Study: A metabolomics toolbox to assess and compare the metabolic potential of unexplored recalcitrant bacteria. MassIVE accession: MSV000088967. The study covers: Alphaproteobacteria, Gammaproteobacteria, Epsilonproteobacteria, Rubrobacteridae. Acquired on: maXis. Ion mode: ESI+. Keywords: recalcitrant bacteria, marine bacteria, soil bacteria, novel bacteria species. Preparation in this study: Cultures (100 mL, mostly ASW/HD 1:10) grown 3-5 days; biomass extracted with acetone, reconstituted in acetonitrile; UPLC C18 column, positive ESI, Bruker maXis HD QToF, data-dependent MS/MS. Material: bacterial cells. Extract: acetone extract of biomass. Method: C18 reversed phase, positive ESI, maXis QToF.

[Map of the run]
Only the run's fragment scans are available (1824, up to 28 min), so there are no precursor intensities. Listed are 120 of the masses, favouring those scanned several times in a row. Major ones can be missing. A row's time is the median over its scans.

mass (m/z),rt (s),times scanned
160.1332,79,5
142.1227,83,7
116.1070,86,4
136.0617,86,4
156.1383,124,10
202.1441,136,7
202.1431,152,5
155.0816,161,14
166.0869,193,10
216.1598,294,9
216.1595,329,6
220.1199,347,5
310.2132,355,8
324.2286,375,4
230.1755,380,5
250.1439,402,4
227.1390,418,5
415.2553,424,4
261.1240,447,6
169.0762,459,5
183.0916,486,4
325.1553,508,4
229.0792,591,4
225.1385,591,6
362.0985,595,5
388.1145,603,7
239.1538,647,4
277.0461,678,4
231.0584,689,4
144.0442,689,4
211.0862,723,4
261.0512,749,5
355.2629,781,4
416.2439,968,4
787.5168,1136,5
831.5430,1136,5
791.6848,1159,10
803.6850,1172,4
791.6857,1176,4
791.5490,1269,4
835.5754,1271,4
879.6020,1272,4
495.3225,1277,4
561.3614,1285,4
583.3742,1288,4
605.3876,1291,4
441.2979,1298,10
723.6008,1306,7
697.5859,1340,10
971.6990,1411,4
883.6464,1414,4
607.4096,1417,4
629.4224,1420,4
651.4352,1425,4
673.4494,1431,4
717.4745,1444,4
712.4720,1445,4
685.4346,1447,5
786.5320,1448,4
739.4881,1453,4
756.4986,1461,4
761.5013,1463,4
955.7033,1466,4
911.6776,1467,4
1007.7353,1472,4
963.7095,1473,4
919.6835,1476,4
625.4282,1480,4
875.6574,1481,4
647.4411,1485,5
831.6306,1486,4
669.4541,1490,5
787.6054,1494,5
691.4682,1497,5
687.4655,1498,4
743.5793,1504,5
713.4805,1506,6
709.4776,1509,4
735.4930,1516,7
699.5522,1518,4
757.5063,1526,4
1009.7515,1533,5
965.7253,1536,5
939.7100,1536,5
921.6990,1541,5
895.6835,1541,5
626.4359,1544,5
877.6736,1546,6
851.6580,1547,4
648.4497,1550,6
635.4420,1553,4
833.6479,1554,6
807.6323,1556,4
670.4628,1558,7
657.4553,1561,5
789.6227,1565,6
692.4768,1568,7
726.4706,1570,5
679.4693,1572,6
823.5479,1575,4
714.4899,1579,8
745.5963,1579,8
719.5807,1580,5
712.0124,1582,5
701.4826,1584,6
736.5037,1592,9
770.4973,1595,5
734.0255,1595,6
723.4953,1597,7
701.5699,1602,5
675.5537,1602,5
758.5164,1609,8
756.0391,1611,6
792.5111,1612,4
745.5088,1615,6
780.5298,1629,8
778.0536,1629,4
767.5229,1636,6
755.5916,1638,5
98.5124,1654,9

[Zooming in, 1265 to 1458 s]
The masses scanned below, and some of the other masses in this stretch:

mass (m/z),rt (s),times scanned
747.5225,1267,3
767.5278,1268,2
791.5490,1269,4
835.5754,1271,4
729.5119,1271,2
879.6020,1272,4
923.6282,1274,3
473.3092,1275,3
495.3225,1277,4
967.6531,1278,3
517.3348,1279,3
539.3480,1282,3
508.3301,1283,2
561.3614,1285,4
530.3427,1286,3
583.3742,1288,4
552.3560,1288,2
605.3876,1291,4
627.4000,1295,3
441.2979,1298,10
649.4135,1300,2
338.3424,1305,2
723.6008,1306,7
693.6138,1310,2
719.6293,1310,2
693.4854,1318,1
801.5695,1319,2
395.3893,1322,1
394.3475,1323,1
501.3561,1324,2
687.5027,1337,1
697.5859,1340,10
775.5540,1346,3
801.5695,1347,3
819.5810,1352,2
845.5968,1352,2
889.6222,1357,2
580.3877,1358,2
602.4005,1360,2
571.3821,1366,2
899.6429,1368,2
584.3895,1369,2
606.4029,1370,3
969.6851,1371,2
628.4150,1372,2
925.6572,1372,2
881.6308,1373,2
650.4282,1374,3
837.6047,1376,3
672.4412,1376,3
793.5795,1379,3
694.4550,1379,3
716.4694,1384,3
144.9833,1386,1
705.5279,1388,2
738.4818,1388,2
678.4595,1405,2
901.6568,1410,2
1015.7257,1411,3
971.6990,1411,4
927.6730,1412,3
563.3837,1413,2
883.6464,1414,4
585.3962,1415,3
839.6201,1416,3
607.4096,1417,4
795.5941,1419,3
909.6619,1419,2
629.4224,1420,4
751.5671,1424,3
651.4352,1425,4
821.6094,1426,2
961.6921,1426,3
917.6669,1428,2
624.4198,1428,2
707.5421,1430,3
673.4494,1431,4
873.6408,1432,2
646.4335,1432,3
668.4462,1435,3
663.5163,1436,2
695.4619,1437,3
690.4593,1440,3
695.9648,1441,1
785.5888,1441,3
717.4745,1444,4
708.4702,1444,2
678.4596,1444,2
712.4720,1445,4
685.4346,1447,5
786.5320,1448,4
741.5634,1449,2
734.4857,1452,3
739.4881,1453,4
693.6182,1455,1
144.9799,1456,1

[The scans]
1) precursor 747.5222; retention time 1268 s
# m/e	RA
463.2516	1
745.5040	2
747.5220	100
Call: Best ion formula, uncertain: C38H76NaO12+. This ion alone may not settle the call.

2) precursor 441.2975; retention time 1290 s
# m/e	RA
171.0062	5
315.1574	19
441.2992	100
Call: [M+Na]+ of C26H42O4; a weak lead is Diisononyl phthalate, CC(C)CCCCCCOC(=O)c1ccccc1C(=O)OCCCCCCC(C)C or something close to it. Class: Benzene and substituted derivatives.
Assigned peaks: 315.1574: C17H24NaO4+; 441.2992: C26H42NaO4+ (precursor)

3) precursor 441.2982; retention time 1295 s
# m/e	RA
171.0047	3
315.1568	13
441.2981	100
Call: [M+Na]+ of C26H42O4; a weak lead is Diisononyl phthalate, CC(C)CCCCCCOC(=O)c1ccccc1C(=O)OCCCCCCC(C)C or something close to it. Class: Benzene and substituted derivatives.
Assigned peaks: 315.1568: C17H24NaO4+; 441.2981: C26H42NaO4+ (precursor)

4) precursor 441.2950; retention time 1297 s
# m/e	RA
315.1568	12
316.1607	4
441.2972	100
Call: Likely Diisononyl phthalate, CC(C)CCCCCCOC(=O)c1ccccc1C(=O)OCCCCCCC(C)C or a close isomer (C26H42O4, [M+Na]+). Class: Benzene and substituted derivatives.
Assigned peaks: 315.1568: C17H24NaO4+; 441.2972: C26H42NaO4+ (precursor)

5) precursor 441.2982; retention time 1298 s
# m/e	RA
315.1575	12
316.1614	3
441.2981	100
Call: Likely Diisononyl phthalate, CC(C)CCCCCCOC(=O)c1ccccc1C(=O)OCCCCCCC(C)C or a close isomer (C26H42O4, [M+Na]+). Class: Benzene and substituted derivatives.
Assigned peaks: 315.1575: C17H24NaO4+; 441.2981: C26H42NaO4+ (precursor)

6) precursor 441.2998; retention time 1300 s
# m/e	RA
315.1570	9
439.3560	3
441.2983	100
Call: [M+Na]+ of C26H42O4; a weak lead is Diisononyl phthalate, CC(C)CCCCCCOC(=O)c1ccccc1C(=O)OCCCCCCC(C)C or something close to it. Class: Benzene and substituted derivatives. A better scan would help confirm this.
Assigned peaks: 315.1570: C17H24NaO4+; 441.2983: C26H42NaO4+ (precursor)

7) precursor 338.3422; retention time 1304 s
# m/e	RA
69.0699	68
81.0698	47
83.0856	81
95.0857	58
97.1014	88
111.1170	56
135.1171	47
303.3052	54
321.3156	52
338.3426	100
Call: Ion C22H44NO+, likely [M+H]+ of C22H43NO; structure open. Class: Fatty Acyls.
Assigned peaks: 69.0699: C5H9+; 81.0698: C6H9+; 83.0856: C6H11+; 95.0857: C7H11+; 97.1014: C7H13+; 111.1170: C8H15+; 135.1171: C10H15+; 303.3052: C22H39+ (H2O + NH3 lost); 321.3156: C22H41O+ (NH3 lost); 338.3426: C22H44NO+ (precursor)

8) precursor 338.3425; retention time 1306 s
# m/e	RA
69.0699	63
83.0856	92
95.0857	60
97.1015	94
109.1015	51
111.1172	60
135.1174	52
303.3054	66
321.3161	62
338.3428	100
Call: FA 22:1 amide, C22H43NO, [M+H]+ (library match). Compound class: fatty acid amide.
Assigned peaks: 69.0699: C5H9+; 83.0856: C6H11+; 95.0857: C7H11+; 97.1015: C7H13+; 109.1015: C8H13+; 111.1172: C8H15+; 135.1174: C10H15+; 303.3054: C22H39+ (H2O + NH3 lost); 321.3161: C22H41O+ (NH3 lost); 338.3428: C22H44NO+ (precursor)

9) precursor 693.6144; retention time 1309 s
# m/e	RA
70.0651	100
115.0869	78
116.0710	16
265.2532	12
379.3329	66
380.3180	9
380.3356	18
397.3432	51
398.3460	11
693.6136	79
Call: Ion C42H81N2O5+, likely [M+H]+ of C42H80N2O5; structure open. Class: Carboxylic acids and derivatives.
Assigned peaks: 70.0651: C4H8N+; 115.0869: C5H11N2O+; 116.0710: C5H10NO2+; 265.2532: C18H33O+; 379.3329: C23H43N2O2+; 397.3432: C23H45N2O3+; 693.6136: C42H81N2O5+ (precursor)

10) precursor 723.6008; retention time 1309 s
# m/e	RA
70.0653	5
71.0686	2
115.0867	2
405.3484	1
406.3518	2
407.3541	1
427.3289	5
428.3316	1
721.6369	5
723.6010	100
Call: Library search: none. No confident formula. Low-mass fragments fit 115.0867 C5H11N2O+, 70.0653 C4H8N+. Possible markers: 70.0653 (proline immonium).

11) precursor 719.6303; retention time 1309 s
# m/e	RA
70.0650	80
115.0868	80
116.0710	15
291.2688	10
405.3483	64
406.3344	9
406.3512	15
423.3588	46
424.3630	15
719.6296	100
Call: Ion C44H83N2O5+, likely [M+H]+ of C44H82N2O5; structure open. Class: Carboxylic acids and derivatives.
Structure candidates for C44H82N2O5 [M+H]+, most likely first: 13% CCCCCCCCC=CC(CCCCCCCCC(=O)NC(CCCN)C(=O)O)OC(=O)CCCCCCCC=CCCCCCCCCC; 6% CCCCCCCCC=CCCCCCCCC(CC(=O)NC(CCCN)C(=O)O)OC(=O)CCCCCCCC=CCCCCCCCCC (in silico); 81% none of these
Assigned peaks: 70.0650: C4H8N+; 115.0868: C5H11N2O+; 116.0710: C5H10NO2+; 291.2688: C20H35O+; 405.3483: C25H45N2O2+; 423.3588: C25H47N2O3+; 719.6296: C44H83N2O5+ (precursor)

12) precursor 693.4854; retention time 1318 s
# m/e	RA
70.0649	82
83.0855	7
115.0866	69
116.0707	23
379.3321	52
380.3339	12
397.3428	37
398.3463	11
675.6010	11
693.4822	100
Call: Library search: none. No confident formula. Low-mass fragments fit 116.0707 C5H10NO2+, 115.0866 C5H11N2O+, 83.0855 C6H11+, 70.0649 C4H8N+. Possible markers: 70.0649 (proline immonium).

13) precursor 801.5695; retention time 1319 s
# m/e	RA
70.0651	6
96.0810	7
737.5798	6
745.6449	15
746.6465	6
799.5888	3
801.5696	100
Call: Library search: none. No confident formula. Low-mass fragments fit 96.0810 C6H10N+, 70.0651 C4H8N+. Possible markers: 70.0651 (proline immonium).

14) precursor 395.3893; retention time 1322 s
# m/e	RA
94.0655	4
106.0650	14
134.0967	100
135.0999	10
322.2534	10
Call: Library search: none. No confident formula. Low-mass fragments fit 134.0967 C9H12N+, 106.0650 C7H8N+.

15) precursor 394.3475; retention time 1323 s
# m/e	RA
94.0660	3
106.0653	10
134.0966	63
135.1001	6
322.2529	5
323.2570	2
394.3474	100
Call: [M+H]+ of C28H43N, probably DODPA, CC(C)(C)CC(C)(C)c1ccc(Nc2ccc(C(C)(C)CC(C)(C)C)cc2)cc1.
Structure candidates for C28H43N [M+H]+, most likely first: 79% DODPA, CC(C)(C)CC(C)(C)c1ccc(Nc2ccc(C(C)(C)CC(C)(C)C)cc2)cc1; 21% none of these
Assigned peaks: 94.0660: C6H8N+; 106.0653: C7H8N+; 134.0966: C9H12N+; 322.2529: C23H32N+ (piece *C(C)(C)c1ccc(Nc2ccc(C(C)(C)CC(C)(C)C)cc2)cc1); 394.3474: C28H44N+ (precursor)

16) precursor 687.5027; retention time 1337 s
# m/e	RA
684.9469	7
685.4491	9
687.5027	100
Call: Reads as inorganic or metal-containing ion. A better scan would help confirm this.

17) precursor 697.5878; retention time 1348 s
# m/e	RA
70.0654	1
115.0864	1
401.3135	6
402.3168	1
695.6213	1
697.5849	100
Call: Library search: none. No confident formula. Low-mass fragments fit 115.0864 C5H11N2O+, 70.0654 C4H8N+. Possible markers: 70.0654 (proline immonium).

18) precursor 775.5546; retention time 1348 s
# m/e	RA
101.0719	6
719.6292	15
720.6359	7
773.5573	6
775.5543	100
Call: Best ion formula, uncertain: C40H80NaO12+. This ion alone may not settle the call.

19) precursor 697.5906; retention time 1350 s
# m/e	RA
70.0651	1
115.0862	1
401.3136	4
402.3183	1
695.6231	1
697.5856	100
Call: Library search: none. No confident formula. Low-mass fragments fit 115.0862 C5H11N2O+, 70.0651 C4H8N+. Possible markers: 70.0651 (proline immonium).

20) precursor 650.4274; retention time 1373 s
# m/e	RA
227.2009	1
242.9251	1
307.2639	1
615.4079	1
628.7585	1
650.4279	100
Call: Best ion formula, uncertain: C36H60NO9+.

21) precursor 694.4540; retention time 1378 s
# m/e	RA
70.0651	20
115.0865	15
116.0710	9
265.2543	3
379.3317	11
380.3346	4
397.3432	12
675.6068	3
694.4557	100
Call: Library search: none. No confident formula. Low-mass fragments fit 116.0710 C5H10NO2+, 115.0865 C5H11N2O+, 70.0651 C4H8N+. Possible markers: 70.0651 (proline immonium).

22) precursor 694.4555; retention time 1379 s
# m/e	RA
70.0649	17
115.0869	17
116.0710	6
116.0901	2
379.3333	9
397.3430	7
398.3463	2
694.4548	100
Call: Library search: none. No confident formula. Low-mass fragments fit 116.0710 C5H10NO2+, 115.0869 C5H11N2O+, 70.0649 C4H8N+. Possible markers: 70.0649 (proline immonium).

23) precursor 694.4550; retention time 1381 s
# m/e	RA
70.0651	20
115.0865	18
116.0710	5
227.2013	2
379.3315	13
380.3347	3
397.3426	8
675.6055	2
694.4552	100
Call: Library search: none. No confident formula. Low-mass fragments fit 116.0710 C5H10NO2+, 115.0865 C5H11N2O+, 70.0651 C4H8N+. Possible markers: 70.0651 (proline immonium).

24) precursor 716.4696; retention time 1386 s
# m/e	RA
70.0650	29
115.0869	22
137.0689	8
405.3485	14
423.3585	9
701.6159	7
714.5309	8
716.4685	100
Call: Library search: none. No confident formula. Low-mass fragments fit 115.0869 C5H11N2O+, 70.0650 C4H8N+. Possible markers: 70.0650 (proline immonium).

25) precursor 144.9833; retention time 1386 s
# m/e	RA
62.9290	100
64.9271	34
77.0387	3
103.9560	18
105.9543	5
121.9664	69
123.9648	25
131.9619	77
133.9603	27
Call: Reads as inorganic or metal-containing ion.

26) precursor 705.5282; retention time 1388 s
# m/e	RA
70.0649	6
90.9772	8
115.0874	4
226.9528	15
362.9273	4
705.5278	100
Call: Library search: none. No confident formula. Low-mass fragments fit 115.0874 C5H11N2O+, 70.0649 C4H8N+. Possible markers: 70.0649 (proline immonium).

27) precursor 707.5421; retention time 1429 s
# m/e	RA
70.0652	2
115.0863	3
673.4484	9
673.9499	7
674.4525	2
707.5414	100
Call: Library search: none. No confident formula. Low-mass fragments fit 115.0863 C5H11N2O+, 70.0652 C4H8N+. Possible markers: 70.0652 (proline immonium).

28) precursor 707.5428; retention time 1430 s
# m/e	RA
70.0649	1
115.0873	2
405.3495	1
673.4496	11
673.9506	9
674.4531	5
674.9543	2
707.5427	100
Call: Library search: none. No confident formula. Low-mass fragments fit 115.0873 C5H11N2O+, 70.0649 C4H8N+.

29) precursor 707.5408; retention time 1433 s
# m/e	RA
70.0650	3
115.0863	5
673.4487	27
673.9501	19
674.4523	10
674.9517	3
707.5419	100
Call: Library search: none. No confident formula. Low-mass fragments fit 115.0863 C5H11N2O+, 70.0650 C4H8N+.

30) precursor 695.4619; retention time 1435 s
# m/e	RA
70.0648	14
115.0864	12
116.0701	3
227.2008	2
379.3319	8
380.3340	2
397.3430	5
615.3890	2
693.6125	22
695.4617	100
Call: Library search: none. No confident formula. Low-mass fragments fit 116.0701 C5H10NO2+, 115.0864 C5H11N2O+, 70.0648 C4H8N+. Possible markers: 70.0648 (proline immonium).

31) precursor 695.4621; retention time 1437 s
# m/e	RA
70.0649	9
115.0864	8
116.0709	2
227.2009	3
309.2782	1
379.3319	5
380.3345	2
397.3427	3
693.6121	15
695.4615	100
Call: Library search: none. No confident formula. Low-mass fragments fit 116.0709 C5H10NO2+, 115.0864 C5H11N2O+, 70.0649 C4H8N+. Possible markers: 70.0649 (proline immonium).

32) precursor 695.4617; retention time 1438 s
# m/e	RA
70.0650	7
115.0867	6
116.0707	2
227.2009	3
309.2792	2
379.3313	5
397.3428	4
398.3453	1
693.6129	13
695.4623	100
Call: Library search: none. No confident formula. Low-mass fragments fit 116.0707 C5H10NO2+, 115.0867 C5H11N2O+, 70.0650 C4H8N+. Possible markers: 70.0650 (proline immonium).

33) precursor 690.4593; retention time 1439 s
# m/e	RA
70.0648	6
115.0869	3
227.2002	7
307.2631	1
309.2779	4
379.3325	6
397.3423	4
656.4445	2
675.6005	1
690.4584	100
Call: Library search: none. No confident formula. Low-mass fragments fit 115.0869 C5H11N2O+, 70.0648 C4H8N+. Possible markers: 70.0648 (proline immonium).

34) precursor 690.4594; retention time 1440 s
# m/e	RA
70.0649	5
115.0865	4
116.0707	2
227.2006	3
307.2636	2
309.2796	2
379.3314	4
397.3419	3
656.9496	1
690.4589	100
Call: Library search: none. No confident formula. Low-mass fragments fit 116.0707 C5H10NO2+, 115.0865 C5H11N2O+, 70.0649 C4H8N+. Possible markers: 70.0649 (proline immonium).

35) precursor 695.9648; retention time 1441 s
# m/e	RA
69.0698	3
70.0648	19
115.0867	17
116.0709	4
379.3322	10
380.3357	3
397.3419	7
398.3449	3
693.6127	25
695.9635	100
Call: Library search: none. No confident formula. Low-mass fragments fit 116.0709 C5H10NO2+, 115.0867 C5H11N2O+, 70.0648 C4H8N+, 69.0698 C5H9+. Possible markers: 70.0648 (proline immonium).

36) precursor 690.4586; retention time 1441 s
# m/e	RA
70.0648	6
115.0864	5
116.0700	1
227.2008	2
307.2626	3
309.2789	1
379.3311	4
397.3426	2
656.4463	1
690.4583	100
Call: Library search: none. No confident formula. Low-mass fragments fit 116.0700 C5H10NO2+, 115.0864 C5H11N2O+, 70.0648 C4H8N+. Possible markers: 70.0648 (proline immonium).

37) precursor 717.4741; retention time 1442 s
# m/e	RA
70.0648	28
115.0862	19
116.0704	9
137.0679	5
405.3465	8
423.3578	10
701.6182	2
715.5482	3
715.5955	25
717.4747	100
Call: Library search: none. No confident formula. Low-mass fragments fit 116.0704 C5H10NO2+, 115.0862 C5H11N2O+, 70.0648 C4H8N+. Possible markers: 70.0648 (proline immonium).

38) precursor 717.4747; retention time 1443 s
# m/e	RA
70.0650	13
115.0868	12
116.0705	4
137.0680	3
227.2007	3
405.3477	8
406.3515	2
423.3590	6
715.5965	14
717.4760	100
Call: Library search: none. No confident formula. Low-mass fragments fit 116.0705 C5H10NO2+, 115.0868 C5H11N2O+, 70.0650 C4H8N+. Possible markers: 70.0650 (proline immonium).

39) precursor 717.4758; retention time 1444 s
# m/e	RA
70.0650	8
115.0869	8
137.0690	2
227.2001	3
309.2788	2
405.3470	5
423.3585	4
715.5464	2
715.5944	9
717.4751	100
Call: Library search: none. No confident formula. Low-mass fragments fit 115.0869 C5H11N2O+, 70.0650 C4H8N+. Possible markers: 70.0650 (proline immonium).

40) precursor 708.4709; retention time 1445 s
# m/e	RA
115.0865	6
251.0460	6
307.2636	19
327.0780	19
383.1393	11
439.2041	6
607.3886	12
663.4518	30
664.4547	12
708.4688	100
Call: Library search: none. No confident formula. Precursor loses CH3NO to 663.4518. Low-mass fragments fit 115.0865 C5H11N2O+.

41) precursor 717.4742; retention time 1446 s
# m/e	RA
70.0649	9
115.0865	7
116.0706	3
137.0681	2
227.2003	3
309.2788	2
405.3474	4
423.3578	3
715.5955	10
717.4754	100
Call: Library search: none. No confident formula. Low-mass fragments fit 116.0706 C5H10NO2+, 115.0865 C5H11N2O+, 70.0649 C4H8N+. Possible markers: 70.0649 (proline immonium).

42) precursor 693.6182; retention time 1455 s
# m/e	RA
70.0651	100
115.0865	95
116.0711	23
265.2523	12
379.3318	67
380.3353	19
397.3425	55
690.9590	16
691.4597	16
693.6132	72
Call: Ion C42H81N2O5+, likely [M+H]+ of C42H80N2O5; structure open. Class: Carboxylic acids and derivatives.
Assigned peaks: 70.0651: C4H8N+; 115.0865: C5H11N2O+; 116.0711: C5H10NO2+; 265.2523: C18H33O+; 379.3318: C23H43N2O2+; 397.3425: C23H45N2O3+; 693.6132: C42H81N2O5+ (precursor)

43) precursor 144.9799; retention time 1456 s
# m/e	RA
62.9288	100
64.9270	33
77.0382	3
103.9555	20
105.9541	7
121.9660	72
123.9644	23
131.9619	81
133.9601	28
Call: Reads as inorganic or metal-containing ion.

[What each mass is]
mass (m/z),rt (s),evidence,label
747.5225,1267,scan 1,tentatively C38H76NaO12+
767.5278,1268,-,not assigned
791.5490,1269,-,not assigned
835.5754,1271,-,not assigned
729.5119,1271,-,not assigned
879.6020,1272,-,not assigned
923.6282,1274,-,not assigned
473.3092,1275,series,"likely a PEG-type polymer or detergent, one of a series with steps of C2H4O"
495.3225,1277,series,"likely a PEG-type polymer or detergent, one of a series with steps of C2H4O"
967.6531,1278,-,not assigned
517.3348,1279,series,"likely a PEG-type polymer or detergent, one of a series with steps of C2H4O"
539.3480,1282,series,"likely a PEG-type polymer or detergent, one of a series with steps of C2H4O"
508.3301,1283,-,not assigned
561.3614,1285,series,"likely a PEG-type polymer or detergent, one of a series with steps of C2H4O"
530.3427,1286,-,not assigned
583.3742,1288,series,"likely a PEG-type polymer or detergent, one of a series with steps of C2H4O"
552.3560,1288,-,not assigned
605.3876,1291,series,"likely a PEG-type polymer or detergent, one of a series with steps of C2H4O"
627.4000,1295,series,"likely a PEG-type polymer or detergent, one of a series with steps of C2H4O"
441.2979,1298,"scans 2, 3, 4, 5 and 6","likely Diisononyl phthalate or an isomer, C26H42O4 [M+Na]+, usually a lab contaminant"
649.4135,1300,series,"likely a PEG-type polymer or detergent, one of a series with steps of C2H4O"
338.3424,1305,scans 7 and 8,"putatively FA 22:1 amide, C22H43NO [M+H]+, usually a lab contaminant"
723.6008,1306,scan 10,not assigned
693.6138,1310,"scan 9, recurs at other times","probably C42H80N2O5 [M+H]+ (perhaps background, or a peak's tail)"
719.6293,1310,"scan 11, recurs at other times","probably C44H82N2O5 [M+H]+ (perhaps background, or a peak's tail)"
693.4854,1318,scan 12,not assigned
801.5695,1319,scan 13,not assigned
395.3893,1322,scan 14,not assigned
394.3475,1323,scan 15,"likely DODPA, C28H43N [M+H]+, usually a lab contaminant"
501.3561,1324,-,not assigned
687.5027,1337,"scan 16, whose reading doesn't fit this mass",not assigned
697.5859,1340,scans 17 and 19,not assigned
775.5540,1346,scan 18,tentatively C40H80NaO12+
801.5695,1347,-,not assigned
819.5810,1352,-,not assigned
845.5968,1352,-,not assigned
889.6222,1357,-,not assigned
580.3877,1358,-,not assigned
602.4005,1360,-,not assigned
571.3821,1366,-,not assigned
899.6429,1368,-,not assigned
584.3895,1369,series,"likely a PEG-type polymer or detergent, one of a series with steps of C2H4O"
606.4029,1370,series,"likely a PEG-type polymer or detergent, one of a series with steps of C2H4O"
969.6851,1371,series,"likely a PEG-type polymer or detergent, one of a series with steps of C2H4O"
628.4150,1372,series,"likely a PEG-type polymer or detergent, one of a series with steps of C2H4O"
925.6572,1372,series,"likely a PEG-type polymer or detergent, one of a series with steps of C2H4O"
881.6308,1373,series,"likely a PEG-type polymer or detergent, one of a series with steps of C2H4O"
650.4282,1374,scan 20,"tentatively C36H60NO9+, in a PEG-type series, so probably a contaminant"
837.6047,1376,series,"likely a PEG-type polymer or detergent, one of a series with steps of C2H4O"
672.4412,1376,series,"likely a PEG-type polymer or detergent, one of a series with steps of C2H4O"
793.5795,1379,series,"likely a PEG-type polymer or detergent, one of a series with steps of C2H4O"
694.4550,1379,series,"likely a PEG-type polymer or detergent, one of a series with steps of C2H4O"
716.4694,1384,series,"likely a PEG-type polymer or detergent, one of a series with steps of C2H4O"
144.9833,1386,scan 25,probably an inorganic or metal-containing ion
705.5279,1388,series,"likely a PEG-type polymer or detergent, one of a series with steps of C2H4O"
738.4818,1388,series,"likely a PEG-type polymer or detergent, one of a series with steps of C2H4O"
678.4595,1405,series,"likely a PEG-type polymer or detergent, one of a series with steps of C2H4O"
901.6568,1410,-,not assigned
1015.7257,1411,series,"likely a PEG-type polymer or detergent, one of a series with steps of C2H4O"
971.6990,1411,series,"likely a PEG-type polymer or detergent, one of a series with steps of C2H4O"
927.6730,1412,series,"likely a PEG-type polymer or detergent, one of a series with steps of C2H4O"
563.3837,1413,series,"likely a PEG-type polymer or detergent, one of a series with steps of C2H4O"
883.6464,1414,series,"likely a PEG-type polymer or detergent, one of a series with steps of C2H4O"
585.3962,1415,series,"likely a PEG-type polymer or detergent, one of a series with steps of C2H4O"
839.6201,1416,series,"likely a PEG-type polymer or detergent, one of a series with steps of C2H4O"
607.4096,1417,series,"likely a PEG-type polymer or detergent, one of a series with steps of C2H4O"
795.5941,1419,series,"likely a PEG-type polymer or detergent, one of a series with steps of C2H4O"
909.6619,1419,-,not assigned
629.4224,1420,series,"likely a PEG-type polymer or detergent, one of a series with steps of C2H4O"
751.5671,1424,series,"likely a PEG-type polymer or detergent, one of a series with steps of C2H4O"
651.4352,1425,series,"likely a PEG-type polymer or detergent, one of a series with steps of C2H4O"
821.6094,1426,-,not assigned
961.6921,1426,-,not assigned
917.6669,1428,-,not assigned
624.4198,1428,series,"likely a PEG-type polymer or detergent, one of a series with steps of C2H4O"
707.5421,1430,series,"likely a PEG-type polymer or detergent, one of a series with steps of C2H4O"
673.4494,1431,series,"likely a PEG-type polymer or detergent, one of a series with steps of C2H4O"
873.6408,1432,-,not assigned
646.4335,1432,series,"likely a PEG-type polymer or detergent, one of a series with steps of C2H4O"
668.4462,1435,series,"likely a PEG-type polymer or detergent, one of a series with steps of C2H4O"
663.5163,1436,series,"likely a PEG-type polymer or detergent, one of a series with steps of C2H4O"
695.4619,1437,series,"likely a PEG-type polymer or detergent, one of a series with steps of C2H4O"
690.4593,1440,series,"likely a PEG-type polymer or detergent, one of a series with steps of C2H4O"
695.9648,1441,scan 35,not assigned
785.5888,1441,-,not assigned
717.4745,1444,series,"likely a PEG-type polymer or detergent, one of a series with steps of C2H4O"
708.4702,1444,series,"likely a PEG-type polymer or detergent, one of a series with steps of C2H4O"
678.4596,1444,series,"likely a PEG-type polymer or detergent, one of a series with steps of C2H4O"
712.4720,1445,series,"likely a PEG-type polymer or detergent, one of a series with steps of C2H4O"
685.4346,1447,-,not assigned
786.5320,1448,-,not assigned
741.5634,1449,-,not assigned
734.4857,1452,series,"likely a PEG-type polymer or detergent, one of a series with steps of C2H4O"
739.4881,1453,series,"likely a PEG-type polymer or detergent, one of a series with steps of C2H4O"
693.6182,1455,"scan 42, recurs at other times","probably C42H80N2O5 [M+H]+ (perhaps background, or a peak's tail)"
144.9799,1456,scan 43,probably an inorganic or metal-containing ion